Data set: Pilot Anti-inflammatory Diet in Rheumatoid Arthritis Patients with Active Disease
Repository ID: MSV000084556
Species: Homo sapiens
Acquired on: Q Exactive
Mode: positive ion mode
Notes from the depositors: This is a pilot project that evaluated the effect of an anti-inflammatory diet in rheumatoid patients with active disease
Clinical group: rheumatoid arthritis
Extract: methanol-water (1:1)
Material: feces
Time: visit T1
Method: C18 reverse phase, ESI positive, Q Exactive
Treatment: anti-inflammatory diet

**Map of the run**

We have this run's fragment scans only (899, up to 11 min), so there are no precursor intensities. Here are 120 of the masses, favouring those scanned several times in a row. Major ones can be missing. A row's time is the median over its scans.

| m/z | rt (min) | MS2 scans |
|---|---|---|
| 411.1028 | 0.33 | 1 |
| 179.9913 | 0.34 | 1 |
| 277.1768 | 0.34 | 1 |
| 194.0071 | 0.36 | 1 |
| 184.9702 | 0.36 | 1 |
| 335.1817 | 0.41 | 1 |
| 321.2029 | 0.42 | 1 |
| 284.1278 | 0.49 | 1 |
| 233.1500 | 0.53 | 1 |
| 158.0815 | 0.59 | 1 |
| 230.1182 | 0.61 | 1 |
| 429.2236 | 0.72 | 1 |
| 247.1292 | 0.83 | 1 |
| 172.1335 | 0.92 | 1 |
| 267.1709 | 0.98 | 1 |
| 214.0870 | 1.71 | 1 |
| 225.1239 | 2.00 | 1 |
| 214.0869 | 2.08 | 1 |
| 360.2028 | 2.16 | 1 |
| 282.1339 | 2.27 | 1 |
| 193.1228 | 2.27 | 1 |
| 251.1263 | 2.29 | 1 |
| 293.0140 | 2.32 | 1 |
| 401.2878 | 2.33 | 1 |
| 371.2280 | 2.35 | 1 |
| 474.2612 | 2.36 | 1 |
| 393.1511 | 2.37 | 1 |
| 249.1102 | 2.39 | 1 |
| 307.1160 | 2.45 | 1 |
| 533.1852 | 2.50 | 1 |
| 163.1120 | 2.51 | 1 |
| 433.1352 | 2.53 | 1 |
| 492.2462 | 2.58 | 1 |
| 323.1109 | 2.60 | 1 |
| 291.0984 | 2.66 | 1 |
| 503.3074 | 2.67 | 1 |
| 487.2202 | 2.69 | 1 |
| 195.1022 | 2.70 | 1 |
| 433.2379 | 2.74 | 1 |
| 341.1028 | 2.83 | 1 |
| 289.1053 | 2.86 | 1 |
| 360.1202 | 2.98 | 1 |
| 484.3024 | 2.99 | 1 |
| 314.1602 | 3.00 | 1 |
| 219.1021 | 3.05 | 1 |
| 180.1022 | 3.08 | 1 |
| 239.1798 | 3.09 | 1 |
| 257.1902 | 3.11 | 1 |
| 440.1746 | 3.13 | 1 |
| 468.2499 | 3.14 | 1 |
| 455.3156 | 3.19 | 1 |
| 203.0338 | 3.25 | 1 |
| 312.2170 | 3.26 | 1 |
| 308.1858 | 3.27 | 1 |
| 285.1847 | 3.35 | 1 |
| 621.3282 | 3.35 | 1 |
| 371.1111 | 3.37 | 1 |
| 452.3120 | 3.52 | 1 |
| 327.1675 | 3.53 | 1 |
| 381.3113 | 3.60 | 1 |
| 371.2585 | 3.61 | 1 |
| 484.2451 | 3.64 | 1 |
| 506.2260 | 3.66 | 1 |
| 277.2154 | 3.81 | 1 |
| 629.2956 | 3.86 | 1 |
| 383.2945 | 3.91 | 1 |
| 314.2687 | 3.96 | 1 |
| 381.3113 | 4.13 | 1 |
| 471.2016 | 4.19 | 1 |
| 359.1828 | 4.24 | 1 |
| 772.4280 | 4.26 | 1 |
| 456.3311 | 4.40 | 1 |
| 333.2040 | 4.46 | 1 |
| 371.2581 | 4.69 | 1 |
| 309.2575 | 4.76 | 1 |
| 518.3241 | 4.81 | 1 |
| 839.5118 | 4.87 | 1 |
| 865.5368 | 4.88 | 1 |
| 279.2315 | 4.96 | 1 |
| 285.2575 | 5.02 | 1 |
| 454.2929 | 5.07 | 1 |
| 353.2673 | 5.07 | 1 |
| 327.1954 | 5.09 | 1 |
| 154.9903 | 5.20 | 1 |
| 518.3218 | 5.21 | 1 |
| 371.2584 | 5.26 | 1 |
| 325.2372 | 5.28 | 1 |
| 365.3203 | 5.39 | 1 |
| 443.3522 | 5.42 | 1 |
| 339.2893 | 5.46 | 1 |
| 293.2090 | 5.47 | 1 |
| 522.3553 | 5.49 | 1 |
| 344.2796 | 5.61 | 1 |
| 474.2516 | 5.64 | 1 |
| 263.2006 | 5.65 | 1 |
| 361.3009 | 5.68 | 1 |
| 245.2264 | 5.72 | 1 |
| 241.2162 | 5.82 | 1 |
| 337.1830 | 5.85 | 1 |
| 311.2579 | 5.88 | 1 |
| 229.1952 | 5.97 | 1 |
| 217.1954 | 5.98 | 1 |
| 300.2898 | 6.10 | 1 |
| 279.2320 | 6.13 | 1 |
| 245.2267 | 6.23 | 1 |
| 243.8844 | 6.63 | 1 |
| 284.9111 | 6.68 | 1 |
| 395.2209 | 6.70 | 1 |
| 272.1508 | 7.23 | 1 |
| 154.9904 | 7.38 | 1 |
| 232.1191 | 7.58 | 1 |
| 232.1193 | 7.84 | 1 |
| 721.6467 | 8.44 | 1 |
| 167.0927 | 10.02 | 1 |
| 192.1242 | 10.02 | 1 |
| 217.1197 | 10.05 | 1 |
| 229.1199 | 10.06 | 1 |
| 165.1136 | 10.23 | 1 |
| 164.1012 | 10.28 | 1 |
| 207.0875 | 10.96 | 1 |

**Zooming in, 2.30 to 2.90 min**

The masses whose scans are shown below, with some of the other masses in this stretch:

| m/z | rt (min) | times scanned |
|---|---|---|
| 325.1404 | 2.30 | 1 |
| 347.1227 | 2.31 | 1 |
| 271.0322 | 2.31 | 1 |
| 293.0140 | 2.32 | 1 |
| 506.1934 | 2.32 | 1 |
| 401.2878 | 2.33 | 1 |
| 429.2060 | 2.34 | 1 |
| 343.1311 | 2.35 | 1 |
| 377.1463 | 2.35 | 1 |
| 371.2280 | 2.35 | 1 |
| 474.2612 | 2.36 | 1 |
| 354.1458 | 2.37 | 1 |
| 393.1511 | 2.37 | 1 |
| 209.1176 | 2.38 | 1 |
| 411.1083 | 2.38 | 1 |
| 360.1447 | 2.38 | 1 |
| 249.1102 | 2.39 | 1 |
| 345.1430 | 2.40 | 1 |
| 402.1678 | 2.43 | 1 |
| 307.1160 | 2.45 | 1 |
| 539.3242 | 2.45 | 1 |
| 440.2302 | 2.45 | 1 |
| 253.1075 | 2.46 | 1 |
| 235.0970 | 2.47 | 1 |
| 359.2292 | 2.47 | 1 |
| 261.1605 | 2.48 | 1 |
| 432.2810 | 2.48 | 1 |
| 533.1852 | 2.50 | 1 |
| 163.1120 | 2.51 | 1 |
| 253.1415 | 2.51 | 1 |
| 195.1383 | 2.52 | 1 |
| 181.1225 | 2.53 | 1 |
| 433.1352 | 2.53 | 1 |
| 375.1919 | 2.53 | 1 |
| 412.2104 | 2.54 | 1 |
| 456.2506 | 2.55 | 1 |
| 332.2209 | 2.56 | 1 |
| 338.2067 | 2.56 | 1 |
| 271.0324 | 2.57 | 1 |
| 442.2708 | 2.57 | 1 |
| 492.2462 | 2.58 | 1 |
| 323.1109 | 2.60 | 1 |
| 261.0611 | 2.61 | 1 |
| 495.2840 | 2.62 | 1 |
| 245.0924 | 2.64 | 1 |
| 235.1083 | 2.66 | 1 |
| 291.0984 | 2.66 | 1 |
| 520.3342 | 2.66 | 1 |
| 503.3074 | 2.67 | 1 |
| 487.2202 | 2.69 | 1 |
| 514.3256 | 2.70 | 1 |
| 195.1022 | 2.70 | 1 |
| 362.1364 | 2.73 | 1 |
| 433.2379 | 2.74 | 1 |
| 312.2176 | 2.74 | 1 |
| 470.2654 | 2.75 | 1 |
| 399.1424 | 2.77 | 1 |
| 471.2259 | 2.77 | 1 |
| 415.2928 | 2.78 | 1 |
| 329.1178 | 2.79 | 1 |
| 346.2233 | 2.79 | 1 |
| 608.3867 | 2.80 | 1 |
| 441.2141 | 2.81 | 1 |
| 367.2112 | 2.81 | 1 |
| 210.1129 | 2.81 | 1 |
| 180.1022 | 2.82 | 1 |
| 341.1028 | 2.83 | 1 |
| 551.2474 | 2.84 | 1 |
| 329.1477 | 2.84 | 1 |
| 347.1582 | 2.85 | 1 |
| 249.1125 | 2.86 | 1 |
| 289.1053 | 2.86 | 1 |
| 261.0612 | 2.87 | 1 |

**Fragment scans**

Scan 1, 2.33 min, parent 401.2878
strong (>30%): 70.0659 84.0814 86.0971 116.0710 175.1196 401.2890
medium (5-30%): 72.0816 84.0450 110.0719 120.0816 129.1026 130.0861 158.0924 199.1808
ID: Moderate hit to leucylisoleucylarginine, C(C)C(C)C(NC(=O)C(N)CC(C)C)C(=O)NC(CCCN=C(N)N)C(=O)O; C18H36N6O4 as [M+H]+. The formula is firmer than the structure. The isomer leucylleucylarginine (CC(C)CC(N)C(=O)NC(CC(C)C)C(=O)NC(CCCN=C(N)N)C(=O)O) fits about as well.
Annotated peaks:
401.2890: precursor
199.1808: C11H23N2O+
175.1196: C6H15N4O2+
158.0924: C6H12N3O2+
130.0861: C6H12NO2+
129.1026: C6H13N2O+
120.0816: C8H10N+
116.0710: C5H10NO2+
110.0719: C5H8N3+
86.0971: C5H12N+
84.0814: C5H10N+
84.0450: C4H6NO+
72.0816: C4H10N+
70.0659: C4H8N+

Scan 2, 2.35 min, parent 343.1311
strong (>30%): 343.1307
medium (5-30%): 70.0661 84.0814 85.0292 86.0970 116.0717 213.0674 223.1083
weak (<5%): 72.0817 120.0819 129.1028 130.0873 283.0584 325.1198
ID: Fragments with one fitting formula: 130.0873 C6H12NO2+, 129.1028 C6H13N2O+, 120.0819 C8H10N+, 116.0717 C5H10NO2+, 86.0970 C5H12N+, 85.0292 C4H5O2+, 84.0814 C5H10N+, 72.0817 C4H10N+. Possible markers: 120.0819 (phenylalanine immonium), 86.0970 (leucine or isoleucine immonium), 84.0814 (lysine or pipecolate immonium).

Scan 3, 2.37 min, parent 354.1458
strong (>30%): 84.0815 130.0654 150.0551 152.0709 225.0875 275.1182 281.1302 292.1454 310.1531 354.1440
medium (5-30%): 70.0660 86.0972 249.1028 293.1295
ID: Candidate ion formulas, none certain: C16H21FN3O5+, score 0.75; C19H20N3O4+, score 0.10. The first would be C16H20FN3O5 as [M+H]+. If C16H21FN3O5+: peaks explained: 293.1295 C15H18FN2O3+, 281.1302 C14H18FN2O3+, 225.0875 C10H13N2O4+, 152.0709 C8H10NO2+, 150.0551 C8H8NO2+, 130.0654 C9H8N+, 86.0972 C5H12N+, 84.0815 C5H10N+, 70.0660 C4H8N+.

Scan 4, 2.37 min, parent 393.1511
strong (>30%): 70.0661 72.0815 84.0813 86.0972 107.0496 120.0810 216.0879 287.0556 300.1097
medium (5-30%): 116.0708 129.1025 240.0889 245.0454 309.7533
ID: Best ion formula, uncertain: C16H21N6O6+.
Candidates for C16H20N6O6 [M+H]+, with the chance of each:
COC(=O)NC(C(=O)OC)C(O)Cc1c(C)nc2n(C)c3nc[nH]c3c(=O)n12 0.52
other 0.48
Annotated peaks:
300.1097: C14H14N5O3+ loss of C2H7NO3
240.0889: C12H10N5O+ loss of C4H11NO5
129.1025: C6H13N2O+
120.0810: C8H10N+
116.0708: C5H10NO2+
107.0496: C7H7O+
86.0972: C5H12N+
84.0813: C5H10N+
72.0815: C4H10N+
70.0661: C4H8N+

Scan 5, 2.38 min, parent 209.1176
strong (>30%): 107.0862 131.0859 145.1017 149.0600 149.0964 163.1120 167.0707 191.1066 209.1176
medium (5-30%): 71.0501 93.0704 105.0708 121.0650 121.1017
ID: Neutral losses: H2O to 191.1066, CH2O2 to 163.1120, C2H4O2 to 149.0964, CH2O2 + H2O to 145.1017. Fragments with one fitting formula: 149.0964 C10H13O+, 145.1017 C11H13+, 131.0859 C10H11+, 121.1017 C9H13+, 121.0650 C8H9O+, 107.0862 C8H11+, 105.0708 C8H9+, 93.0704 C7H9+.

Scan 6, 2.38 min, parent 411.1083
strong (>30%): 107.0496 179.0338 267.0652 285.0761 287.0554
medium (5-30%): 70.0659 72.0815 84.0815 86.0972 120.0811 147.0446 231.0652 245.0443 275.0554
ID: Fragments with one fitting formula: 120.0811 C8H10N+, 107.0496 C7H7O+, 86.0972 C5H12N+, 84.0815 C5H10N+, 72.0815 C4H10N+, 70.0659 C4H8N+. Possible markers: 120.0811 (phenylalanine immonium), 86.0972 (leucine or isoleucine immonium), 84.0815 (lysine or pipecolate immonium).

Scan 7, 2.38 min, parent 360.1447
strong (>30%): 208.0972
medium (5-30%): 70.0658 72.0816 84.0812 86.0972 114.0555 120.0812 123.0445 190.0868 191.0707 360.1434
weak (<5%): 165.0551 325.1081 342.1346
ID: Likely formula C19H21NO6 ([M+H]+, ion C19H22NO6+). Likely class: Flavonoids.
Candidates for C19H21NO6 [M+H]+, with the chance of each:
Oc1ccc(C2Oc3cc(O)c(C4CCCN4)c(O)c3CC2O)cc1O (in silico) 0.12
Oc1ccc(C2Oc3c(c(O)cc(O)c3C3CCCN3)CC2O)cc1O (in silico) 0.03
other 0.85
Annotated peaks:
360.1434: precursor
342.1346: C19H20NO5+ loss of H2O
325.1081: C19H17O5+ loss of H2O + NH3
208.0972: C11H14NO3+ loss of C8H8O3
191.0707: C11H11O3+ loss of C8H11NO3
190.0868: C11H12NO2+ loss of C8H10O4
165.0551: C9H9O3+ loss of C10H13NO3
123.0445: C7H7O2+
120.0812: C8H10N+
114.0555: C5H8NO2+
86.0972: C5H12N+
84.0812: C5H10N+
72.0816: C4H10N+
70.0658: C4H8N+

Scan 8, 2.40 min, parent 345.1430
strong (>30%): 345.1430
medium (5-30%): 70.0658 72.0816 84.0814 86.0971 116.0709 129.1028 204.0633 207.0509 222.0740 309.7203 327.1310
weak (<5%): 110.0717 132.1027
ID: Best ion formula, uncertain: C16H22N2NaO5+. This ion alone may not settle the call.
Annotated peaks:
345.1430: precursor
222.0740: C9H13NNaO4+ loss of C7H9NO
207.0509: C8H10NNaO4+•
204.0633: C9H11NNaO3+ loss of C7H11NO2
132.1027: C6H14NO2+
129.1028: C6H13N2O+
116.0709: C5H10NO2+
86.0971: C5H12N+
84.0814: C5H10N+
72.0816: C4H10N+
70.0658: C4H8N+

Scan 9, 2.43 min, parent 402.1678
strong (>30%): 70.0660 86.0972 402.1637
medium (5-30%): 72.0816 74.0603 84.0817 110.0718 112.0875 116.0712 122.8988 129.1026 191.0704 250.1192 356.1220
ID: Fragments with one fitting formula: 129.1026 C6H13N2O+, 116.0712 C5H10NO2+, 112.0875 C5H10N3+, 110.0718 C5H8N3+, 86.0972 C5H12N+, 84.0817 C5H10N+, 74.0603 C3H8NO+, 72.0816 C4H10N+, 70.0660 C4H8N+. Possible markers: 86.0972 (leucine or isoleucine immonium), 84.0817 (lysine or pipecolate immonium), 70.0660 (proline immonium).

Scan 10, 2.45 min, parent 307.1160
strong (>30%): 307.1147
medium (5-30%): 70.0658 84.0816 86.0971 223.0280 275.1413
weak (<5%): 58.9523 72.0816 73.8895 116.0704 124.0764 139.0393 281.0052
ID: Fragments with one fitting formula: 139.0393 C7H7O3+, 124.0764 C7H10NO+, 116.0704 C5H10NO2+, 86.0971 C5H12N+, 84.0816 C5H10N+, 72.0816 C4H10N+, 70.0658 C4H8N+. Possible markers: 86.0971 (leucine or isoleucine immonium), 84.0816 (lysine or pipecolate immonium), 70.0658 (proline immonium).

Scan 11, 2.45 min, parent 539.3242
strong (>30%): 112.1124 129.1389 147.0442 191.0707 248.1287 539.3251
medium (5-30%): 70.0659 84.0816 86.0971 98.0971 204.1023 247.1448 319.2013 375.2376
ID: Likely formula C30H42N4O5 ([M+H]+, ion C30H43N4O5+).
Candidates for C30H42N4O5 [M+H]+, with the chance of each:
COc1ccc(C=CC(=O)N2CCCCNCCCNC(c3ccc(O)cc3)CC(=O)NCCC2)cc1OC (in silico) 0.13
other 0.87
Annotated peaks:
539.3251: precursor
248.1287: C14H18NO3+
247.1448: C14H19N2O2+
204.1023: C12H14NO2+
191.0707: C11H11O3+
147.0442: C9H7O2+
129.1389: C7H17N2+
112.1124: C7H14N+
98.0971: C6H12N+
86.0971: C5H12N+
84.0816: C5H10N+
70.0659: C4H8N+

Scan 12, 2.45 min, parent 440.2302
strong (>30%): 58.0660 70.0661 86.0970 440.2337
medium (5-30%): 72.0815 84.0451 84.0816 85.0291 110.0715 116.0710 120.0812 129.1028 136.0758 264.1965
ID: Fragments with one fitting formula: 129.1028 C6H13N2O+, 120.0812 C8H10N+, 116.0710 C5H10NO2+, 110.0715 C5H8N3+, 86.0970 C5H12N+, 85.0291 C4H5O2+, 84.0816 C5H10N+, 84.0451 C4H6NO+, 72.0815 C4H10N+, 70.0661 C4H8N+. Possible markers: 86.0970 (leucine or isoleucine immonium), 84.0816 (lysine or pipecolate immonium), 70.0661 (proline immonium).

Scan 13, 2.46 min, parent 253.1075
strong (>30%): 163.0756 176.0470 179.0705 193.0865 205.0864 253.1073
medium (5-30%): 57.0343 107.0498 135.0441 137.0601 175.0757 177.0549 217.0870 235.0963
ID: Likely formula C13H16O5 ([M+H]+, ion C13H17O5+).
Annotated peaks:
253.1073: precursor
217.0870: C13H13O3+ loss of 2 H2O
205.0864: C12H13O3+ loss of CH4O2
193.0865: C11H13O3+ loss of C2H4O2
179.0705: C10H11O3+ loss of C3H6O2
177.0549: C10H9O3+ loss of C3H8O2
176.0470: C10H8O3+•
175.0757: C11H11O2+ loss of C2H6O3
163.0756: C10H11O2+ loss of C3H6O3
137.0601: C8H9O2+ loss of C5H8O3
135.0441: C8H7O2+ loss of C5H10O3
107.0498: C7H7O+ loss of C6H10O4
57.0343: C3H5O+ loss of C10H12O4

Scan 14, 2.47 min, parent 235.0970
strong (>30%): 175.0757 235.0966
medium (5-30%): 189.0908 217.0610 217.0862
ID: Appears at about the same time as scan 13, and together they fit one molecule, C13H16O5, as [M+H]+ there and [M+H-H2O]+ here. So this ion is probably C13H15O4+.
Annotated peaks:
235.0966: precursor
217.0862: C13H13O3+ loss of H2O
189.0908: C12H13O2+ loss of CH2O2
175.0757: C11H11O2+ loss of C2H4O2

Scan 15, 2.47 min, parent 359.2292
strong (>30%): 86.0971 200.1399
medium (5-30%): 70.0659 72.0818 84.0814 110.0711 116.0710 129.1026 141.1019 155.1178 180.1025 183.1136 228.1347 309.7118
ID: [M+H]+ of C16H30N4O5; a weak lead is Asn-Leu-Ile, CCC(C)C(NC(=O)C(CC(C)C)NC(=O)C(N)CC(N)=O)C(=O)O or something close to it.
Annotated peaks:
228.1347: C10H18N3O3+ loss of C6H13NO2
200.1399: C9H18N3O2+ loss of C7H13NO3
183.1136: C9H15N2O2+ loss of C7H16N2O3
180.1025: C10H14NO2+ loss of C6H17N3O3
155.1178: C8H15N2O+
141.1019: C7H13N2O+
129.1026: C6H13N2O+
116.0710: C5H10NO2+
110.0711: C5H8N3+
86.0971: C5H12N+
84.0814: C5H10N+
72.0818: C4H10N+
70.0659: C4H8N+

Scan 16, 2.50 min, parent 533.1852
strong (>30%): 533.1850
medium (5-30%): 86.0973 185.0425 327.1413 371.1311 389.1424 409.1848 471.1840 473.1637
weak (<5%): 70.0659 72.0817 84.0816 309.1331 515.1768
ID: Ion C26H23F2N8O3+; neutral C26H22F2N8O3, RDBE 19; structure open.
Annotated peaks:
533.1850: precursor
515.1768: C26H21F2N8O2+ loss of H2O
473.1637: C24H20FN7O3+•
409.1848: C23H23F2N4O+ loss of C3N4O2
327.1413: C20H20FO3+
86.0973: C5H12N+
84.0816: C5H10N+
72.0817: C4H10N+
70.0659: C4H8N+

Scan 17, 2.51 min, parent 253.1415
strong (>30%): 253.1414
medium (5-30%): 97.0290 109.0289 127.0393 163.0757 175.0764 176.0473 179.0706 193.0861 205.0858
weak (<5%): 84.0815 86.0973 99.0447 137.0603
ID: Fragments with one fitting formula: 99.0447 C5H7O2+, 86.0973 C5H12N+, 84.0815 C5H10N+. Possible markers: 84.0815 (lysine or pipecolate immonium).

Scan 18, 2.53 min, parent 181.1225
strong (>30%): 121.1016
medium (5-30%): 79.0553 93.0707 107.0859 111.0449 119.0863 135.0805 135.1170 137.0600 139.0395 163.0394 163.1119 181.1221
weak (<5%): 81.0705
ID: Likely formula C11H16O2 ([M+H]+, ion C11H17O2+).
Annotated peaks:
181.1221: precursor
163.1119: C11H15O+ loss of H2O
137.0600: C8H9O2+ loss of C3H8
135.1170: C10H15+ loss of CH2O2
135.0805: C9H11O+ loss of C2H6O
121.1016: C9H13+ loss of C2H4O2
119.0863: C9H11+ loss of C2H6O2
111.0449: C6H7O2+ loss of C5H10
107.0859: C8H11+ loss of C3H6O2
93.0707: C7H9+ loss of C4H8O2
81.0705: C6H9+ loss of C5H8O2
79.0553: C6H7+ loss of C5H10O2

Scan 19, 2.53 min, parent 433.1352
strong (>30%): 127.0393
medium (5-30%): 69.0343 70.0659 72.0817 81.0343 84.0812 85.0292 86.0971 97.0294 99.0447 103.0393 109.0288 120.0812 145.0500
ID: Candidate ion formulas, none certain: C19H21N4O8+, score 0.29. Neutral losses: C12H20O10 to 109.0288. Fragments with one fitting formula: 127.0393 C6H7O3+, 120.0812 C8H10N+, 109.0288 C6H5O2+, 103.0393 C4H7O3+, 99.0447 C5H7O2+, 97.0294 C5H5O2+, 86.0971 C5H12N+, 85.0292 C4H5O2+, 84.0812 C5H10N+, 81.0343 C5H5O+, 72.0817 C4H10N+, 70.0659 C4H8N+, 69.0343 C4H5O+. Possible markers: 86.0971 (leucine or isoleucine immonium).

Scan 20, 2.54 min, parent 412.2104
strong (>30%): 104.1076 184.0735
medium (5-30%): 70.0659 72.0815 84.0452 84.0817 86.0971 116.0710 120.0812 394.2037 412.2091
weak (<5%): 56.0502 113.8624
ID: Likely formula C17H34NO8P ([M+H]+, ion C17H35NO8P+).
Annotated peaks:
412.2091: precursor
184.0735: C5H15NO4P+
120.0812: C8H10N+
116.0710: C5H10NO2+
104.1076: C5H14NO+
86.0971: C5H12N+
84.0817: C5H10N+
84.0452: C4H6NO+
72.0815: C4H10N+
70.0659: C4H8N+
56.0502: C3H6N+

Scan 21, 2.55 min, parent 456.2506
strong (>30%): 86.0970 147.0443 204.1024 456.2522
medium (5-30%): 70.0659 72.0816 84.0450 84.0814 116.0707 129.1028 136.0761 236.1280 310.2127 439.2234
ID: Likely formula C25H33N3O5 ([M+H]+, ion C25H34N3O5+). Likely class: Cinnamic acids and derivatives.
Candidates for C25H33N3O5 [M+H]+, with the chance of each:
NCCCNCCCCN(C(=O)C=Cc1ccc(O)cc1)C(=O)CCc1ccc(O)c(O)c1 0.11
O=C(C=Cc1ccc(O)cc1)NCCCNCCCCNC(=O)CCc1ccc(O)c(O)c1 (in silico) 0.06
other 0.83
Annotated peaks:
456.2522: precursor
439.2234: C25H31N2O5+ loss of NH3
310.2127: C16H28N3O3+ loss of C9H6O2
204.1024: C12H14NO2+
147.0443: C9H7O2+
136.0761: C8H10NO+
129.1028: C6H13N2O+
116.0707: C5H10NO2+
86.0970: C5H12N+
84.0814: C5H10N+
84.0450: C4H6NO+
72.0816: C4H10N+
70.0659: C4H8N+

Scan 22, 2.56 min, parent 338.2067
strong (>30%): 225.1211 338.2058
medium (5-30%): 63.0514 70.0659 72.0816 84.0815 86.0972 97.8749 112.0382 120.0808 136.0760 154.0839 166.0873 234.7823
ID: Likely formula C15H29N3O4 ([M+Na]+, ion C15H29N3NaO4+).
Annotated peaks:
338.2058: precursor
225.1211: C9H18N2NaO3+ loss of C6H11NO
166.0873: C9H12NO2+
154.0839: C6H13NNaO2+ loss of C9H16N2O2
136.0760: C8H10NO+
120.0808: C8H10N+
112.0382: C3H7NNaO2+
86.0972: C5H12N+
84.0815: C5H10N+
72.0816: C4H10N+
70.0659: C4H8N+

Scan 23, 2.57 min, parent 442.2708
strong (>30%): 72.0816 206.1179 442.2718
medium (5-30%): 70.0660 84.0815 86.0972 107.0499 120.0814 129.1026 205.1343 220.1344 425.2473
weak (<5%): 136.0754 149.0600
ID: Likely formula C25H35N3O4 ([M+H]+, ion C25H36N3O4+). Likely class: Phenols.
Candidates for C25H35N3O4 [M+H]+, with the chance of each:
NCCCCN(CCCNC(=O)CCc1ccc(O)cc1)C(=O)CCc1ccc(O)cc1 (in silico) 0.17
O=C(CCc1ccc(O)cc1)NCCCCNCCCNC(=O)CCc1ccc(O)cc1 (in silico) 0.03
other 0.80
Annotated peaks:
442.2718: precursor
220.1344: C13H18NO2+
206.1179: C12H16NO2+
205.1343: C12H17N2O+
149.0600: C9H9O2+
136.0754: C8H10NO+
129.1026: C6H13N2O+
120.0814: C8H10N+
107.0499: C7H7O+
86.0972: C5H12N+
84.0815: C5H10N+
72.0816: C4H10N+
70.0660: C4H8N+

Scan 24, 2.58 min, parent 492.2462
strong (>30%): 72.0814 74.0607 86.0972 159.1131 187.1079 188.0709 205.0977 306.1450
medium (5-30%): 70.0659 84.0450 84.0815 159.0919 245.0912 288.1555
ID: Likely formula C23H33N5O7 ([M+H]+, ion C23H34N5O7+).
Candidates for C23H33N5O7 [M+H]+, with the chance of each:
CC(C)C(NC(=O)C(N)CO)C(=O)NC(C(=O)NC(Cc1c[nH]c2ccccc12)C(=O)O)C(C)O (in silico) 0.21
other 0.79
Annotated peaks:
306.1450: C15H20N3O4+ loss of C8H14N2O3
288.1555: C12H22N3O5+
205.0977: C11H13N2O2+
188.0709: C11H10NO2+
187.1079: C8H15N2O3+
159.1131: C7H15N2O2+
159.0919: C10H11N2+
86.0972: C5H12N+
84.0815: C5H10N+
84.0450: C4H6NO+
74.0607: C3H8NO+
72.0814: C4H10N+
70.0659: C4H8N+

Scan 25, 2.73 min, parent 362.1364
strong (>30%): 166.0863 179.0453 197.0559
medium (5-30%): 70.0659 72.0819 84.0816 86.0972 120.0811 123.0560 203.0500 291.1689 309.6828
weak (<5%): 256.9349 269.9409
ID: Best ion formula, uncertain: C20H21NNaO4+. This ion alone may not settle the call.

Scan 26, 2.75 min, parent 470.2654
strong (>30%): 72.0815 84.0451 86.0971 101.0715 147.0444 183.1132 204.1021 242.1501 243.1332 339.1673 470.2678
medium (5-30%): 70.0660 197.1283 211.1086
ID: Likely formula C26H35N3O5 ([M+H]+, ion C26H36N3O5+). This scan alone may not settle the call.
Annotated peaks:
470.2678: precursor
242.1501: C11H20N3O3+
211.1086: C10H15N2O3+
204.1021: C12H14NO2+
197.1283: C10H17N2O2+
183.1132: C9H15N2O2+
147.0444: C9H7O2+
101.0715: C4H9N2O+
86.0971: C5H12N+
84.0451: C4H6NO+
72.0815: C4H10N+
70.0660: C4H8N+

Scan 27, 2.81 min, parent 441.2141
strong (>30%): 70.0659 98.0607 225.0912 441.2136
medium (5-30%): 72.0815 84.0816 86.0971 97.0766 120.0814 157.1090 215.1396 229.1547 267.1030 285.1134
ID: Likely formula C23H28N4O5 ([M+H]+, ion C23H29N4O5+).
Candidates for C23H28N4O5 [M+H]+, with the chance of each:
N=C(N)NCCCCNC(=O)C1c2cc(CCC(=O)O)ccc2OC1c1ccc(O)cc1 (in silico) 0.13
N=C(N)NCCCCNC(=O)C1C(c2ccc(O)cc2)C(C(=O)O)C1c1ccc(O)cc1 (in silico) 0.03
other 0.84
Annotated peaks:
441.2136: precursor
285.1134: C17H17O4+ loss of C6H12N4O
267.1030: C17H15O3+ loss of C6H14N4O2
229.1547: C11H21N2O3+
225.0912: C15H13O2+
215.1396: C10H19N2O3+
157.1090: C6H13N4O+
120.0814: C8H10N+
98.0607: C5H8NO+
97.0766: C5H9N2+
86.0971: C5H12N+
84.0816: C5H10N+
72.0815: C4H10N+
70.0659: C4H8N+

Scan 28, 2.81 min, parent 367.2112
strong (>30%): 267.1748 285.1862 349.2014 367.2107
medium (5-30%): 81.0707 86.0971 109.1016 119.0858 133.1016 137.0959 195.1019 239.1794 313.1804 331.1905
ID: Neutral losses: H2O to 349.2014, 2 H2O to 331.1905, 3 H2O to 313.1804. Fragments with one fitting formula: 133.1016 C10H13+, 119.0858 C9H11+, 109.1016 C8H13+, 86.0971 C5H12N+, 81.0707 C6H9+. Possible markers: 86.0971 (leucine or isoleucine immonium).

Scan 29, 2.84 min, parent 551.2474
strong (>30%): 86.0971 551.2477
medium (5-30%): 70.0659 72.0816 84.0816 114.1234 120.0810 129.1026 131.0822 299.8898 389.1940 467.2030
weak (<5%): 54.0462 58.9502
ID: Fragments with one fitting formula: 131.0822 C5H11N2O2+, 129.1026 C6H13N2O+, 120.0810 C8H10N+, 86.0971 C5H12N+, 84.0816 C5H10N+, 72.0816 C4H10N+, 70.0659 C4H8N+. Possible markers: 120.0810 (phenylalanine immonium), 86.0971 (leucine or isoleucine immonium), 84.0816 (lysine or pipecolate immonium).

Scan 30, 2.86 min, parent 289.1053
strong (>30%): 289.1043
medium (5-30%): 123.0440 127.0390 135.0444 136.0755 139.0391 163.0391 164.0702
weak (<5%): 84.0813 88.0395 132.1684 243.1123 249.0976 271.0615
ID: Fragments with one fitting formula: 88.0395 C3H6NO2+, 84.0813 C5H10N+. Possible markers: 84.0813 (lysine or pipecolate immonium).

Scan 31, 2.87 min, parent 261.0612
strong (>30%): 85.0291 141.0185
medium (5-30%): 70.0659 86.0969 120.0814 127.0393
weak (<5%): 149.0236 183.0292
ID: Neutral losses: C6H8O6 to 85.0291. Fragments with one fitting formula: 127.0393 C6H7O3+, 85.0291 C4H5O2+, 70.0659 C4H8N+.

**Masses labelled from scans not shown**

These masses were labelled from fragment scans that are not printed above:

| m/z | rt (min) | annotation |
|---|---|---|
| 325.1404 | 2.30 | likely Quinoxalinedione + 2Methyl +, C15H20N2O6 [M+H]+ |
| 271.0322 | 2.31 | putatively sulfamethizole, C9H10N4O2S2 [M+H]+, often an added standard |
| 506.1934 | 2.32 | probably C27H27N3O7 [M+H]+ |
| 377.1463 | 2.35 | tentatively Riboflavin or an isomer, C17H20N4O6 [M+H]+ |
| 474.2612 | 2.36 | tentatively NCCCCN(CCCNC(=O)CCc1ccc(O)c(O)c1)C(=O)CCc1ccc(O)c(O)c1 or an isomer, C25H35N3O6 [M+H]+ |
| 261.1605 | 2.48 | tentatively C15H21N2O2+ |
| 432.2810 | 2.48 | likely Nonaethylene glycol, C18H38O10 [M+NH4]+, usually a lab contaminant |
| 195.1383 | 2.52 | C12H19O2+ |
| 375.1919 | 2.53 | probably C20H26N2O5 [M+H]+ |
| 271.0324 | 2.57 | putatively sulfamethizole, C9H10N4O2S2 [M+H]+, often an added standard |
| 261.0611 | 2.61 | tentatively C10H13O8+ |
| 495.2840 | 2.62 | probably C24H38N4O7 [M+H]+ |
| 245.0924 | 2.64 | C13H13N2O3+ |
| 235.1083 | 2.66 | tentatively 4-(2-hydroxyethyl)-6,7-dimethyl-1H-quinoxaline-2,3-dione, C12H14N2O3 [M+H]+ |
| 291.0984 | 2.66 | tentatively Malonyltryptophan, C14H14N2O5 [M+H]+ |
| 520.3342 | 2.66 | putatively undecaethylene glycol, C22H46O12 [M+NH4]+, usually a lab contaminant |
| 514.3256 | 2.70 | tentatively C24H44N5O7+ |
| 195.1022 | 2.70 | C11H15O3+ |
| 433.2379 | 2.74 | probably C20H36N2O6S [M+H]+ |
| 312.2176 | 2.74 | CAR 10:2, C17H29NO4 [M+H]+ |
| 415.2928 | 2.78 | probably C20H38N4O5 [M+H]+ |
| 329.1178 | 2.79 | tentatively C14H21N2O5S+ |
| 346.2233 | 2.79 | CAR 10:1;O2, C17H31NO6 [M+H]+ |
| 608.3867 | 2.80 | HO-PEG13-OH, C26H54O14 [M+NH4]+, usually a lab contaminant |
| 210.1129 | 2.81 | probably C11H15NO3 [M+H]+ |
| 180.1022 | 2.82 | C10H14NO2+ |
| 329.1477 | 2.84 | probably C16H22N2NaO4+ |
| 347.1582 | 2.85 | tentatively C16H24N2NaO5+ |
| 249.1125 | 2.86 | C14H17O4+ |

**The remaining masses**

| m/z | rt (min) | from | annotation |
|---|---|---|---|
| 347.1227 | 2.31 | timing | probably [M+Na]+ of the molecule that gives 325.1404 (likely Quinoxalinedione + 2Methyl +) |
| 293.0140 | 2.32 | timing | probably [M+Na]+ of the molecule that gives 271.0322 (putatively sulfamethizole), often an added standard |
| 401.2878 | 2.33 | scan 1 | tentatively leucylisoleucylarginine or an isomer, C18H36N6O4 [M+H]+ |
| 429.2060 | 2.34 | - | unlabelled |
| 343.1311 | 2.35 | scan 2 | unlabelled |
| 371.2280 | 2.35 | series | probably an ethoxylated polymer, in a series with steps of C2H4O |
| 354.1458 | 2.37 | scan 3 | unlabelled |
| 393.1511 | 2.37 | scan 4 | tentatively C16H21N6O6+ |
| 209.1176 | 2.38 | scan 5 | unlabelled |
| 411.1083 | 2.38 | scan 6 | unlabelled |
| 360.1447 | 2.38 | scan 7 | probably C19H21NO6 [M+H]+ |
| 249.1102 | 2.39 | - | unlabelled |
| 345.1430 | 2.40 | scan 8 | tentatively C16H22N2NaO5+ |
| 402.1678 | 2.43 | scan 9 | unlabelled |
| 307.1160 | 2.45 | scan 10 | unlabelled |
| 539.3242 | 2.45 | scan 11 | probably C30H42N4O5 [M+H]+ |
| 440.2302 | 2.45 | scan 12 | unlabelled |
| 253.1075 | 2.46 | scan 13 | probably C13H16O5 [M+H]+ |
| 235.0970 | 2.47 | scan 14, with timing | probably [M+H-H2O]+ of the molecule that gives 253.1075 (C13H16O5) |
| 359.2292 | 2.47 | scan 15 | tentatively Asn-Leu-Ile or an isomer, C16H30N4O5 [M+H]+ |
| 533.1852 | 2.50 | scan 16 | C26H23F2N8O3+ |
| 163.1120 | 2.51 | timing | probably [M+H-H2O]+ of the molecule that gives 181.1225 (C11H16O2) |
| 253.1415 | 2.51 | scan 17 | unlabelled |
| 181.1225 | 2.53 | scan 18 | probably C11H16O2 [M+H]+ |
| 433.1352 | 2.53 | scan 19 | unlabelled |
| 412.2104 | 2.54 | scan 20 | probably C17H34NO8P [M+H]+ |
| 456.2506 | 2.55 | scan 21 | probably C25H33N3O5 [M+H]+ |
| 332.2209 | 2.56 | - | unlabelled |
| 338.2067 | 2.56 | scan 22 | probably C15H29N3O4 [M+Na]+ |
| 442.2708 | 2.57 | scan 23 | probably C25H35N3O4 [M+H]+ |
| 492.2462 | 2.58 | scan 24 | probably C23H33N5O7 [M+H]+ |
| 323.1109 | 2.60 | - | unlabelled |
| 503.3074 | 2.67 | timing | probably [M+H]+ of the molecule that gives 520.3342 (putatively undecaethylene glycol), usually a lab contaminant |
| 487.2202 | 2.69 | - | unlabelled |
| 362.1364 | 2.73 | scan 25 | tentatively C20H21NNaO4+ |
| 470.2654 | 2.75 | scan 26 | probably C26H35N3O5 [M+H]+ |
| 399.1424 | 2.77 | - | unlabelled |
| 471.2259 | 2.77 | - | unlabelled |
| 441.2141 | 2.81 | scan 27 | probably C23H28N4O5 [M+H]+ |
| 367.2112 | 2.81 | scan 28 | unlabelled |
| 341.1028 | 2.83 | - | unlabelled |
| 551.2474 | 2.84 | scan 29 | unlabelled |
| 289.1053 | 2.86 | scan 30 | unlabelled |
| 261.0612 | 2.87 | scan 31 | unlabelled |

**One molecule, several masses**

- At 2.30 min, 2 masses probably come from one molecule, likely Quinoxalinedione + 2Methyl + (C15H20N2O6): 325.1404 [M+H]+ and 347.1227 [M+Na]+.
- At 2.31 min, 2 masses probably come from one molecule, putatively sulfamethizole (C9H10N4O2S2), often an added standard: 271.0322 [M+H]+ and 293.0140 [M+Na]+.
- At 2.46 min, 2 masses probably come from one molecule, C13H16O5: 253.1075 [M+H]+ and 235.0970 [M+H-H2O]+.
- At 2.53 min, 2 masses probably come from one molecule, C11H16O2: 181.1225 [M+H]+ and 163.1120 [M+H-H2O]+.
- At 2.66 min, 2 masses probably come from one molecule, putatively undecaethylene glycol (C22H46O12), usually a lab contaminant: 520.3342 [M+NH4]+ and 503.3074 [M+H]+.